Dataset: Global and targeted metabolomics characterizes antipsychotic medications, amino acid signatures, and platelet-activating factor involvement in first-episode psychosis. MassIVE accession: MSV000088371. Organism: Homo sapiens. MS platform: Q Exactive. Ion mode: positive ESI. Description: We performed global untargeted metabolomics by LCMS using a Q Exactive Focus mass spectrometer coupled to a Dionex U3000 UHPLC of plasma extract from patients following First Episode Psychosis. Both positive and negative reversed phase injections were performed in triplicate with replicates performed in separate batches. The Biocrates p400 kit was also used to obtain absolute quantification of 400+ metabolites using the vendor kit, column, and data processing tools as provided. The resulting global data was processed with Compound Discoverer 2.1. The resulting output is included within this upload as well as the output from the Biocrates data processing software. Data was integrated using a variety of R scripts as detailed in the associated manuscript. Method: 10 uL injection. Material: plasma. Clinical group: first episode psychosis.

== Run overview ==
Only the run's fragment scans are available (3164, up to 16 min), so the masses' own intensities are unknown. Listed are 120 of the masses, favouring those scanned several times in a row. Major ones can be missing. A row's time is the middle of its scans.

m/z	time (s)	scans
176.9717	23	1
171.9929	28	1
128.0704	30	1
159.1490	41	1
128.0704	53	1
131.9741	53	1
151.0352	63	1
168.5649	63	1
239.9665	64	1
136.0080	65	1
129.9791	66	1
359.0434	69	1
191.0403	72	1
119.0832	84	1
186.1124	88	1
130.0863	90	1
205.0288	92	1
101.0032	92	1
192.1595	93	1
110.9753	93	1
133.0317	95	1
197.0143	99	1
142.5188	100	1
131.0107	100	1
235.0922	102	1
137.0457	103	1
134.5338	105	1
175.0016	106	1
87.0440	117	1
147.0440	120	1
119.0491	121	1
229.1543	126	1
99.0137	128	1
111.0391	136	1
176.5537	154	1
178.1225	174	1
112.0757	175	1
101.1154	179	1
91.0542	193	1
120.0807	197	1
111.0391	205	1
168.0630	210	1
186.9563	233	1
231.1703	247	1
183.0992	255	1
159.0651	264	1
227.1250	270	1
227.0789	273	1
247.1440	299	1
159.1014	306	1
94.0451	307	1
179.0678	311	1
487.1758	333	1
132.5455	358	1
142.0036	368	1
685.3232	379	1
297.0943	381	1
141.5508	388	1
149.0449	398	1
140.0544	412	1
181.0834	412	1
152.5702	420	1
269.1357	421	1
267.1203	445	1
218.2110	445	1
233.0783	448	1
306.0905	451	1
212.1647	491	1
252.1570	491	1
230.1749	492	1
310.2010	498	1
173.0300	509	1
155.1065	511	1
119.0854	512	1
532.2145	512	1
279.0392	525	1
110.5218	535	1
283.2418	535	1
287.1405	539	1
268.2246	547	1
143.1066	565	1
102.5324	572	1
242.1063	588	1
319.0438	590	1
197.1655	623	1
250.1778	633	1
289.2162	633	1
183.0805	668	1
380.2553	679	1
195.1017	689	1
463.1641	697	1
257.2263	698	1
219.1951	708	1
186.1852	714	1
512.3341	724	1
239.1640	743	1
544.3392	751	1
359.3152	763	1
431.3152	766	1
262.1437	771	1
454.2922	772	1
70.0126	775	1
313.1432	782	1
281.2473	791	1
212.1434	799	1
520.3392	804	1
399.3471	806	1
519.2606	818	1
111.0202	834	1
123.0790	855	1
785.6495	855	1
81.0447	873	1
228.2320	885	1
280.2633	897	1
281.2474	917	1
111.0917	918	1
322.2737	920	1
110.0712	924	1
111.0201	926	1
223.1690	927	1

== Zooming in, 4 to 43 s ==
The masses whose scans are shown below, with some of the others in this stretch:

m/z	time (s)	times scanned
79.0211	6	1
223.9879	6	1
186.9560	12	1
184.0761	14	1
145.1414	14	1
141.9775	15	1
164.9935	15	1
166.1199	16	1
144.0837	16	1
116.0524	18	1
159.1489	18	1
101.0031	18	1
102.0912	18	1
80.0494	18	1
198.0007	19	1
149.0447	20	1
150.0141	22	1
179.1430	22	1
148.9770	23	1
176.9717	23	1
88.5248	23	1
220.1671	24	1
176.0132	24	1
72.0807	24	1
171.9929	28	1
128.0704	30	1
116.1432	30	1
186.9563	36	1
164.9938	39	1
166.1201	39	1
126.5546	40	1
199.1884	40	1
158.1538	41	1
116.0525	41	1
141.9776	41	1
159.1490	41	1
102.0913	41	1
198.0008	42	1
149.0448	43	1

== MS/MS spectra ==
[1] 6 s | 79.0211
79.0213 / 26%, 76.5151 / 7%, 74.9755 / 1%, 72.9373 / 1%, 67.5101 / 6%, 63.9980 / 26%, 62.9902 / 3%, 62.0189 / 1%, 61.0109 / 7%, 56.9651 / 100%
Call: The ion is C2H7OS+. Much of the strong signal is not assigned to this ion.

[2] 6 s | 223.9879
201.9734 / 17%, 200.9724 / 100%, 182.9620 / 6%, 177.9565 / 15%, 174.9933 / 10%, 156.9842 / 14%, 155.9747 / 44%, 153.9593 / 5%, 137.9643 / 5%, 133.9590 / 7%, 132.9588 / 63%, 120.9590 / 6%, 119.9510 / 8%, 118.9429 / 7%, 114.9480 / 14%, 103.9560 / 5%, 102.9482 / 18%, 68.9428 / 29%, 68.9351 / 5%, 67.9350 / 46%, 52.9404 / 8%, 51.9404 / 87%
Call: Reads as inorganic or metal-containing ion. (p = 0.80)

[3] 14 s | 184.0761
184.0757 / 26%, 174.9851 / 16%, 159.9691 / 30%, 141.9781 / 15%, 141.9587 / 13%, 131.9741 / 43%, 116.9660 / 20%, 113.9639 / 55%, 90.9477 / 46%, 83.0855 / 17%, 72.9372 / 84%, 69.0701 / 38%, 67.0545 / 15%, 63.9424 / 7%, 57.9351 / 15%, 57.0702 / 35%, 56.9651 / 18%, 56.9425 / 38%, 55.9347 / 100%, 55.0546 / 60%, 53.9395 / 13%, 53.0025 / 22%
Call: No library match. No formula scored well.

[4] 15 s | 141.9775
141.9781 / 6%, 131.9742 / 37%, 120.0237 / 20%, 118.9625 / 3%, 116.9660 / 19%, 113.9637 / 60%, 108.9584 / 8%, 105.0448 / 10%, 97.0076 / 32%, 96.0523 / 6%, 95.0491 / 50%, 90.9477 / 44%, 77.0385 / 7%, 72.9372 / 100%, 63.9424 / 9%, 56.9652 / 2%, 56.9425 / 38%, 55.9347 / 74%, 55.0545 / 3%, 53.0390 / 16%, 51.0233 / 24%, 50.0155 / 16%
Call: Reads as inorganic or metal-containing ion. (p = 0.80)

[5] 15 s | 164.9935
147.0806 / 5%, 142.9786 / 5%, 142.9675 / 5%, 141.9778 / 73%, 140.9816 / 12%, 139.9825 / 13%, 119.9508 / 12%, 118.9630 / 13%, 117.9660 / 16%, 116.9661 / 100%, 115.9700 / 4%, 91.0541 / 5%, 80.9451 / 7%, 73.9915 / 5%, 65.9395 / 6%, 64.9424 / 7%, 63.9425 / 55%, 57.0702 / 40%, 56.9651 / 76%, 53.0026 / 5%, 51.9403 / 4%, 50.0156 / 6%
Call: Reads as inorganic or metal-containing ion. (p = 0.80)

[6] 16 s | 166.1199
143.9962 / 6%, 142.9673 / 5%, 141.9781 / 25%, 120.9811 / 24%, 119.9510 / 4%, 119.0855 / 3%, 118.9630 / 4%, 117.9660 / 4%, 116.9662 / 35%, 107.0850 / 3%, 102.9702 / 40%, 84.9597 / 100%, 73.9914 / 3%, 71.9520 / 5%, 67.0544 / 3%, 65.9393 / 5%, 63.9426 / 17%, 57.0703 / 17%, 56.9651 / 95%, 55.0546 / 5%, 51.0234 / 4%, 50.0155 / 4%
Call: Tentative composition C8H17NNaO+. This ion alone may not settle the call. Much of the strong signal is not assigned to this ion.

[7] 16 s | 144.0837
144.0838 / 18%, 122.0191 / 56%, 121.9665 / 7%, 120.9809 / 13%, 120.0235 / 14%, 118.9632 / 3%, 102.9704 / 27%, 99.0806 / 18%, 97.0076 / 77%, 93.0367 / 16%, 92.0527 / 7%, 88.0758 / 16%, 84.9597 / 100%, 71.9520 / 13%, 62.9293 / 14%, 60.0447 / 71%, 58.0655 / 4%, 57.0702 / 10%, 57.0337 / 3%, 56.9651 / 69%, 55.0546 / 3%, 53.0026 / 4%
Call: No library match. No formula scored well. By mass alone: 57.0702 C4H9+.

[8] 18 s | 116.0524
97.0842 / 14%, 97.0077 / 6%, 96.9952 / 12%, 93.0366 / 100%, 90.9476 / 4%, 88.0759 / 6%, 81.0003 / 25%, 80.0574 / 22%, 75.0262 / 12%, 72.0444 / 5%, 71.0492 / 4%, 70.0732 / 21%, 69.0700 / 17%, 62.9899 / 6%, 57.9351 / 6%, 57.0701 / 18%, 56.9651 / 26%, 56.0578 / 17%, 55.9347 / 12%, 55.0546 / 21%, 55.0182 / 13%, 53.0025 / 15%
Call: Tentative composition C5H10NS+. This spectrum alone may not be enough to confirm it.

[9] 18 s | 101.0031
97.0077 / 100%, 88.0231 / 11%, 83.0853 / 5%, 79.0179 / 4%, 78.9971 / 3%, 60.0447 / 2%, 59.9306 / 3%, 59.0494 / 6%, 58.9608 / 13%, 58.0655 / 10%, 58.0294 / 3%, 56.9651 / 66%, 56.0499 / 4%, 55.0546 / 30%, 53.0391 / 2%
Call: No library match. No formula scored well.

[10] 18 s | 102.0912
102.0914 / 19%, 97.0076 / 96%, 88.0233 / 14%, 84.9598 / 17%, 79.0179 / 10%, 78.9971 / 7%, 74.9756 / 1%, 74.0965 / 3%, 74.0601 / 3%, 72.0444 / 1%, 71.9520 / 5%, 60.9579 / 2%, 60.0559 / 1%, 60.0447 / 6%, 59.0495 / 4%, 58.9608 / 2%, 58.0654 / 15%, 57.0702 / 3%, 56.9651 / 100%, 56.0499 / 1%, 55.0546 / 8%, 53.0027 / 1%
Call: The ion is C5H12NO+. Much of the strong signal is not assigned to this ion.

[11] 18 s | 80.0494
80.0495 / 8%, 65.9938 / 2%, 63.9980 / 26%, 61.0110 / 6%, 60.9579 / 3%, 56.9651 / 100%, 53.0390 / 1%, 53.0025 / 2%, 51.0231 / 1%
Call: Tentative composition C5H6N+. This spectrum alone may not be enough to confirm it. Much of the strong signal is not assigned to this ion.

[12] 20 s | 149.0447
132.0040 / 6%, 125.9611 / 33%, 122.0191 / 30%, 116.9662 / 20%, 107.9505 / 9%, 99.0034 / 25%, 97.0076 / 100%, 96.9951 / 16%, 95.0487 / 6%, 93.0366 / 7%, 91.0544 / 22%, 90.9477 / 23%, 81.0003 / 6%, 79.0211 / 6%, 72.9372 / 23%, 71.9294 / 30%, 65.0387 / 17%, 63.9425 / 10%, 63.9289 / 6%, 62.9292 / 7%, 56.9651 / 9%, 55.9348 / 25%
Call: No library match. No formula scored well.

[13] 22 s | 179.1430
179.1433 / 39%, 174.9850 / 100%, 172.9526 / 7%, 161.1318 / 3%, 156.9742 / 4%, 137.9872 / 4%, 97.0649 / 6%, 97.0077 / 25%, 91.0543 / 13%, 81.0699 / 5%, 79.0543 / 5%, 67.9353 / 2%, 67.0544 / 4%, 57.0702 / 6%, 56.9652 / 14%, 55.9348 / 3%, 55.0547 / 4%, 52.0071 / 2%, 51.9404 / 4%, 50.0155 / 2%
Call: Tentative composition C12H19O+. Much of the strong signal is not assigned to this ion.

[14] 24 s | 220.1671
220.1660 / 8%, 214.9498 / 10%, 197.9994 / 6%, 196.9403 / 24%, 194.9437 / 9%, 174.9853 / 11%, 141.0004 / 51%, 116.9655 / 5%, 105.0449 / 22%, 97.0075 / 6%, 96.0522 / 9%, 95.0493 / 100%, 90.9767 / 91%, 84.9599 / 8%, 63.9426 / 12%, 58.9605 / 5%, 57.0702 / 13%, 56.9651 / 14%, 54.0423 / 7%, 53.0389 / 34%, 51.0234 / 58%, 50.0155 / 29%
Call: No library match. No formula scored well. By mass alone: 57.0702 C4H9+, 53.0389 C4H5+.

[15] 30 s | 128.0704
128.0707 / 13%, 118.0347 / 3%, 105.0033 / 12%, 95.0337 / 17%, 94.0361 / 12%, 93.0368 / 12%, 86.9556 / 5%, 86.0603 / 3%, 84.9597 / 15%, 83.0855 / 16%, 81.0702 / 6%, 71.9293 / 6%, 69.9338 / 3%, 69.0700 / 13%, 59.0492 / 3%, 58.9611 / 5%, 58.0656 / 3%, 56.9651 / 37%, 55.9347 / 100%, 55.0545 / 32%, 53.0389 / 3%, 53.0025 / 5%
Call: Tentative composition C6H10NO2+. This spectrum alone may not be enough to confirm it. Much of the strong signal is not assigned to this ion.

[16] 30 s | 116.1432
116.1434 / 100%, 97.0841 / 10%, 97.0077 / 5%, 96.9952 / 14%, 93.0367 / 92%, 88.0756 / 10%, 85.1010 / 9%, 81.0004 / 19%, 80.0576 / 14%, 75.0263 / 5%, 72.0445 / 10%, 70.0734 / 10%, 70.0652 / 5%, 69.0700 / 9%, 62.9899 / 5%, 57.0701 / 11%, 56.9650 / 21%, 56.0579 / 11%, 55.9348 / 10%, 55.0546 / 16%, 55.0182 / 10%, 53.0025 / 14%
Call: Tentative composition C7H18N+. This spectrum alone may not be enough to confirm it.

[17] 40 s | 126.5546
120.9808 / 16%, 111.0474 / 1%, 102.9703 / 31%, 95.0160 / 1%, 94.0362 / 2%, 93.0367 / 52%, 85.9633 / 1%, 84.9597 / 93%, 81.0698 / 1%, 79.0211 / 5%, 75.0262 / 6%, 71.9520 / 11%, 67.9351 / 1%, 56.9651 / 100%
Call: Reads as inorganic or metal-containing ion. (p = 0.80)

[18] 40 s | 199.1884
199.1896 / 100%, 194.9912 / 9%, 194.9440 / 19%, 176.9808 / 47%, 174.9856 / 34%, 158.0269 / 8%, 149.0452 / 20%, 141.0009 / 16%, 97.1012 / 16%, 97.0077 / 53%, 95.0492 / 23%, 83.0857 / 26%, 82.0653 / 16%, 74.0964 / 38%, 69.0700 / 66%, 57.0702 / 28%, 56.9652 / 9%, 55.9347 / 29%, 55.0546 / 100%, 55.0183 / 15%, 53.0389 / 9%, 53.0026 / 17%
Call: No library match. No formula scored well. By mass alone: 74.0964 C4H12N+.

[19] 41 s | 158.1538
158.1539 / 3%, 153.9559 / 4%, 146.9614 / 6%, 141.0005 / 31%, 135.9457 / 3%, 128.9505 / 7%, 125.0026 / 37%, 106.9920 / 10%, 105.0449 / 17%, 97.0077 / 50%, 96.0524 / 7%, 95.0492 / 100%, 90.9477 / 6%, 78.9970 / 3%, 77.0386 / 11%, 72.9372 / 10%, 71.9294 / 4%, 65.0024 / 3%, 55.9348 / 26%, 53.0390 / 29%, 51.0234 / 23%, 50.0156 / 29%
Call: Tentative composition C9H20NO+. This spectrum alone may not be enough to confirm it. Much of the strong signal is not assigned to this ion.

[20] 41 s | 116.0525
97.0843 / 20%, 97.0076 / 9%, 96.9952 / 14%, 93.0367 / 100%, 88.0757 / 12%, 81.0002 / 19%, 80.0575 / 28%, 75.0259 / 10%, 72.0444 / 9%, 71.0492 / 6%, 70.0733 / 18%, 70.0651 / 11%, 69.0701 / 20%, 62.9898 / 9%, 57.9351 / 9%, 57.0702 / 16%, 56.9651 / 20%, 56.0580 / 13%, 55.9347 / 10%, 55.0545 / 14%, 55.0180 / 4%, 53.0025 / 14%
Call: Tentative composition C5H10NS+. This spectrum alone may not be enough to confirm it.

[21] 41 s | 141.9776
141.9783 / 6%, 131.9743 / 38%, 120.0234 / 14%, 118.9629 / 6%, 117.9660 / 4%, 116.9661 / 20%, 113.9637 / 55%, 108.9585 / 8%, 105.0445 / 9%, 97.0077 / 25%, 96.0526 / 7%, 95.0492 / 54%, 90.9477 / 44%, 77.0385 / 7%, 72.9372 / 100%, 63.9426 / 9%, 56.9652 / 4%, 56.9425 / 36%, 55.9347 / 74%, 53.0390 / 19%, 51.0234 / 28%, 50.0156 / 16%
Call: Reads as inorganic or metal-containing ion. (p = 0.80)

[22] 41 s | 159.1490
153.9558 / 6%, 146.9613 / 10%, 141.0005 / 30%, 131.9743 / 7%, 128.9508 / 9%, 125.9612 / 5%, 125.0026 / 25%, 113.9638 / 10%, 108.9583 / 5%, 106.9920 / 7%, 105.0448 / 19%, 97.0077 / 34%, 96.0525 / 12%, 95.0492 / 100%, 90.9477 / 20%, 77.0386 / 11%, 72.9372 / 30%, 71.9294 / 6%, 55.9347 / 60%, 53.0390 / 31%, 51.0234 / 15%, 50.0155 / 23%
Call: Tentative composition C8H19N2O+. Much of the strong signal is not assigned to this ion.

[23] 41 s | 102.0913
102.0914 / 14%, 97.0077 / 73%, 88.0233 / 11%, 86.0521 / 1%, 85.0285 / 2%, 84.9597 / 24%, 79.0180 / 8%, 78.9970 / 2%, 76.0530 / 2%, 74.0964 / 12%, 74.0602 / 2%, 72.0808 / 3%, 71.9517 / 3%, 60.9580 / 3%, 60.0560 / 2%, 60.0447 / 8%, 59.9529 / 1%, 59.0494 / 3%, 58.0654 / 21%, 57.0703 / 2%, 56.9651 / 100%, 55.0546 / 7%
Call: The ion is C5H12NO+. Much of the strong signal is not assigned to this ion.

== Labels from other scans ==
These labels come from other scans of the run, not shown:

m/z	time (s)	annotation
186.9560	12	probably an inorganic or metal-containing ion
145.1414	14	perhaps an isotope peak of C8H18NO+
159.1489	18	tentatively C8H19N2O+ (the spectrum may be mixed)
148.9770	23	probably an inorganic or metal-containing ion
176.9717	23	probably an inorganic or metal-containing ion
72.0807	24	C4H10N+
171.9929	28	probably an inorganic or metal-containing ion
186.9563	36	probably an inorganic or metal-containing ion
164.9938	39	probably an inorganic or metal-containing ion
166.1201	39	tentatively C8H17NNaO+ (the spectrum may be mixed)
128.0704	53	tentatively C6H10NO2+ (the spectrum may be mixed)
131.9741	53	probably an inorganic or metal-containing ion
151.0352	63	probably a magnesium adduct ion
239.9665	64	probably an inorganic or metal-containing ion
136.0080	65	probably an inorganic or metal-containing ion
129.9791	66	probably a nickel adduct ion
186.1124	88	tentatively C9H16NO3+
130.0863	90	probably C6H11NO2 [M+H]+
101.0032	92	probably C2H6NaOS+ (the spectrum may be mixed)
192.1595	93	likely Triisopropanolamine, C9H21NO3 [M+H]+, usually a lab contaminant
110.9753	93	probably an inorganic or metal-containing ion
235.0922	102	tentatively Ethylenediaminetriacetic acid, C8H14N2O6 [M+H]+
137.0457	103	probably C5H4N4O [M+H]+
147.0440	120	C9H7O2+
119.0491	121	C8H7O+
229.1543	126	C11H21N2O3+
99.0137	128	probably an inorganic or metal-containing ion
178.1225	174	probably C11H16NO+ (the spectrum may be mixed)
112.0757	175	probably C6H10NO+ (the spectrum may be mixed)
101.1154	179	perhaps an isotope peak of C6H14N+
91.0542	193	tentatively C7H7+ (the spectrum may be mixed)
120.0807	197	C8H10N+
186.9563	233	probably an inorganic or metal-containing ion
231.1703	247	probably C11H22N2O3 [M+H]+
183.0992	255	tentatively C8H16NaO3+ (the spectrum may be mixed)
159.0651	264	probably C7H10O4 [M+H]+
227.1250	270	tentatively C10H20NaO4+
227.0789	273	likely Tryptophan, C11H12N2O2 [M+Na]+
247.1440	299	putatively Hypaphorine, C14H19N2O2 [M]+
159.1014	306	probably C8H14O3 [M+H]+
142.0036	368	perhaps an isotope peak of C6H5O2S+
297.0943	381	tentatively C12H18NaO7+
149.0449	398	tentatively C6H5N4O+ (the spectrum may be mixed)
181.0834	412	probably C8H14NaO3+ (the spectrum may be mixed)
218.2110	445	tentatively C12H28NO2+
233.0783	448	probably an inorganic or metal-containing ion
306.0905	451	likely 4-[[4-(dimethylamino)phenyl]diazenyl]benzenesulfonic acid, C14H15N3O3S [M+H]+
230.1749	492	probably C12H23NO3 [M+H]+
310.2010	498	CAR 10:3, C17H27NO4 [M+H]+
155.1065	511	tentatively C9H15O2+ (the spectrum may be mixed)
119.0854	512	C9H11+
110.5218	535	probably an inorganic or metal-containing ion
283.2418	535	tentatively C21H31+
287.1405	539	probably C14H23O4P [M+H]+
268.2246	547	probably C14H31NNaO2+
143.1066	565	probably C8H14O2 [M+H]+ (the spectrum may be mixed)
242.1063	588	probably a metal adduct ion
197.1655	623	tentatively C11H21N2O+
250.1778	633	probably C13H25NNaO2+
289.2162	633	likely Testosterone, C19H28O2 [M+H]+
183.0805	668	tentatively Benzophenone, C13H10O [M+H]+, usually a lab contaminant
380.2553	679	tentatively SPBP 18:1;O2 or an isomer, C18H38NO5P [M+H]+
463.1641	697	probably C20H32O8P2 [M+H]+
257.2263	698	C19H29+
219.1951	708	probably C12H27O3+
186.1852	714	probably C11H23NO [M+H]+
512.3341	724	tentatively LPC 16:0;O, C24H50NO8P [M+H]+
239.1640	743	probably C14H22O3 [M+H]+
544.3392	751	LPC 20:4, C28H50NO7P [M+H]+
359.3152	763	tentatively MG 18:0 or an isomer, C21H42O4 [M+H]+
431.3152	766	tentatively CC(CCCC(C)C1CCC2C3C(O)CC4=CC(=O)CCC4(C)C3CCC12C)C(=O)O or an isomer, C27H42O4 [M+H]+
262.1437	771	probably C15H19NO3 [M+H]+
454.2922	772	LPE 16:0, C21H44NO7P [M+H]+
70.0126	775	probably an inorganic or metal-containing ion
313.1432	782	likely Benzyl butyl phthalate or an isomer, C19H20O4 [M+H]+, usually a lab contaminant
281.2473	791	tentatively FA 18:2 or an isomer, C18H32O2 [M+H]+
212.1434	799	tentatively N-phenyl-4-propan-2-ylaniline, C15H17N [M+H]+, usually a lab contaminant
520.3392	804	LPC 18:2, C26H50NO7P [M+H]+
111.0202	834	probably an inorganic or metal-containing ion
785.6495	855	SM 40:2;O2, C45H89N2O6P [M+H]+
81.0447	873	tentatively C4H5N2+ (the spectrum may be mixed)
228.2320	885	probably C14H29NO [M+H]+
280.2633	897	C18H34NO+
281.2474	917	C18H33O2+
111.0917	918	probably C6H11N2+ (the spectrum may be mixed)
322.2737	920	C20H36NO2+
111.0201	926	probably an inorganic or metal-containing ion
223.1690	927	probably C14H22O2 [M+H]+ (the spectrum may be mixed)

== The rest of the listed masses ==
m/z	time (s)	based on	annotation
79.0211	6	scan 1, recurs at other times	probably C2H7OS+ (the spectrum may be mixed) (perhaps background, or a peak's tail)
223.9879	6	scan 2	probably an inorganic or metal-containing ion
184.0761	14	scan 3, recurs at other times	unknown (perhaps background, or a peak's tail)
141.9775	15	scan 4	probably an inorganic or metal-containing ion
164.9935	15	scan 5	probably an inorganic or metal-containing ion
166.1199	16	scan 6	tentatively C8H17NNaO+ (the spectrum may be mixed)
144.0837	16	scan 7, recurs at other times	unknown (perhaps background, or a peak's tail)
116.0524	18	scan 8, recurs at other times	tentatively C5H10NS+ (perhaps background, or a peak's tail)
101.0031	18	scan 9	unknown
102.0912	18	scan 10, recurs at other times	probably C5H12NO+ (the spectrum may be mixed) (perhaps background, or a peak's tail)
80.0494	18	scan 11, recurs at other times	tentatively C5H6N+ (the spectrum may be mixed) (perhaps background, or a peak's tail)
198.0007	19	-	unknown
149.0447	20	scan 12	unknown
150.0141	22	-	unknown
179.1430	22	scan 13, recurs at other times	tentatively C12H19O+ (the spectrum may be mixed) (perhaps background, or a peak's tail)
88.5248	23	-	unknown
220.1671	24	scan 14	unknown
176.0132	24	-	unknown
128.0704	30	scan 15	tentatively C6H10NO2+ (the spectrum may be mixed)
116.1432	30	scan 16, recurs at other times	tentatively C7H18N+ (perhaps background, or a peak's tail)
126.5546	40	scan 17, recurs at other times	probably an inorganic or metal-containing ion (perhaps background, or a peak's tail)
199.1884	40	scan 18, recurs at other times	unknown (perhaps background, or a peak's tail)
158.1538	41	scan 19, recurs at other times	tentatively C9H20NO+ (the spectrum may be mixed) (perhaps background, or a peak's tail)
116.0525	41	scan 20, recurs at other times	tentatively C5H10NS+ (perhaps background, or a peak's tail)
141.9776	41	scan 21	probably an inorganic or metal-containing ion
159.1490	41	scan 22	tentatively C8H19N2O+ (the spectrum may be mixed)
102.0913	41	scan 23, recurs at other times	probably C5H12NO+ (the spectrum may be mixed) (perhaps background, or a peak's tail)
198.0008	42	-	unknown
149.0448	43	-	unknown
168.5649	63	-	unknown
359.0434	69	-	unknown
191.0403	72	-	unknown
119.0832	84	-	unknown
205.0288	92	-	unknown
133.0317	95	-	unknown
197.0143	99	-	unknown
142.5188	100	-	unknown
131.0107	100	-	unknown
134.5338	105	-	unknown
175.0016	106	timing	probably [M+K]+ of the molecule that gives 137.0457 (C5H4N4O)
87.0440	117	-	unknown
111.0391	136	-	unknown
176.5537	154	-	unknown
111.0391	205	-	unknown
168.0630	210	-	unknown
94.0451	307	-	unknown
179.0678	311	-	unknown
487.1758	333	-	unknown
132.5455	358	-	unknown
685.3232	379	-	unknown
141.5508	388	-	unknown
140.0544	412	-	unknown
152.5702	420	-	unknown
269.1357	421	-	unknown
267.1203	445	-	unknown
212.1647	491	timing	probably [M+H-H2O]+ of the molecule that gives 230.1749 (C12H23NO3)
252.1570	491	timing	probably [M+Na]+ of the molecule that gives 230.1749 (C12H23NO3)
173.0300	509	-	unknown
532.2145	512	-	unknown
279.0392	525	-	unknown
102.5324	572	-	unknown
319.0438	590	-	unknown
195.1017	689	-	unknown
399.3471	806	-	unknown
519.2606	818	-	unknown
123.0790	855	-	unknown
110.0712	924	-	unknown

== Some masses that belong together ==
- At 103 s, 2 masses probably come from one molecule, C5H4N4O: 137.0457 [M+H]+ and 175.0016 [M+K]+.
- At 492 s, 3 masses probably come from one molecule, C12H23NO3: 230.1749 [M+H]+, 252.1570 [M+Na]+ and 212.1647 [M+H-H2O]+.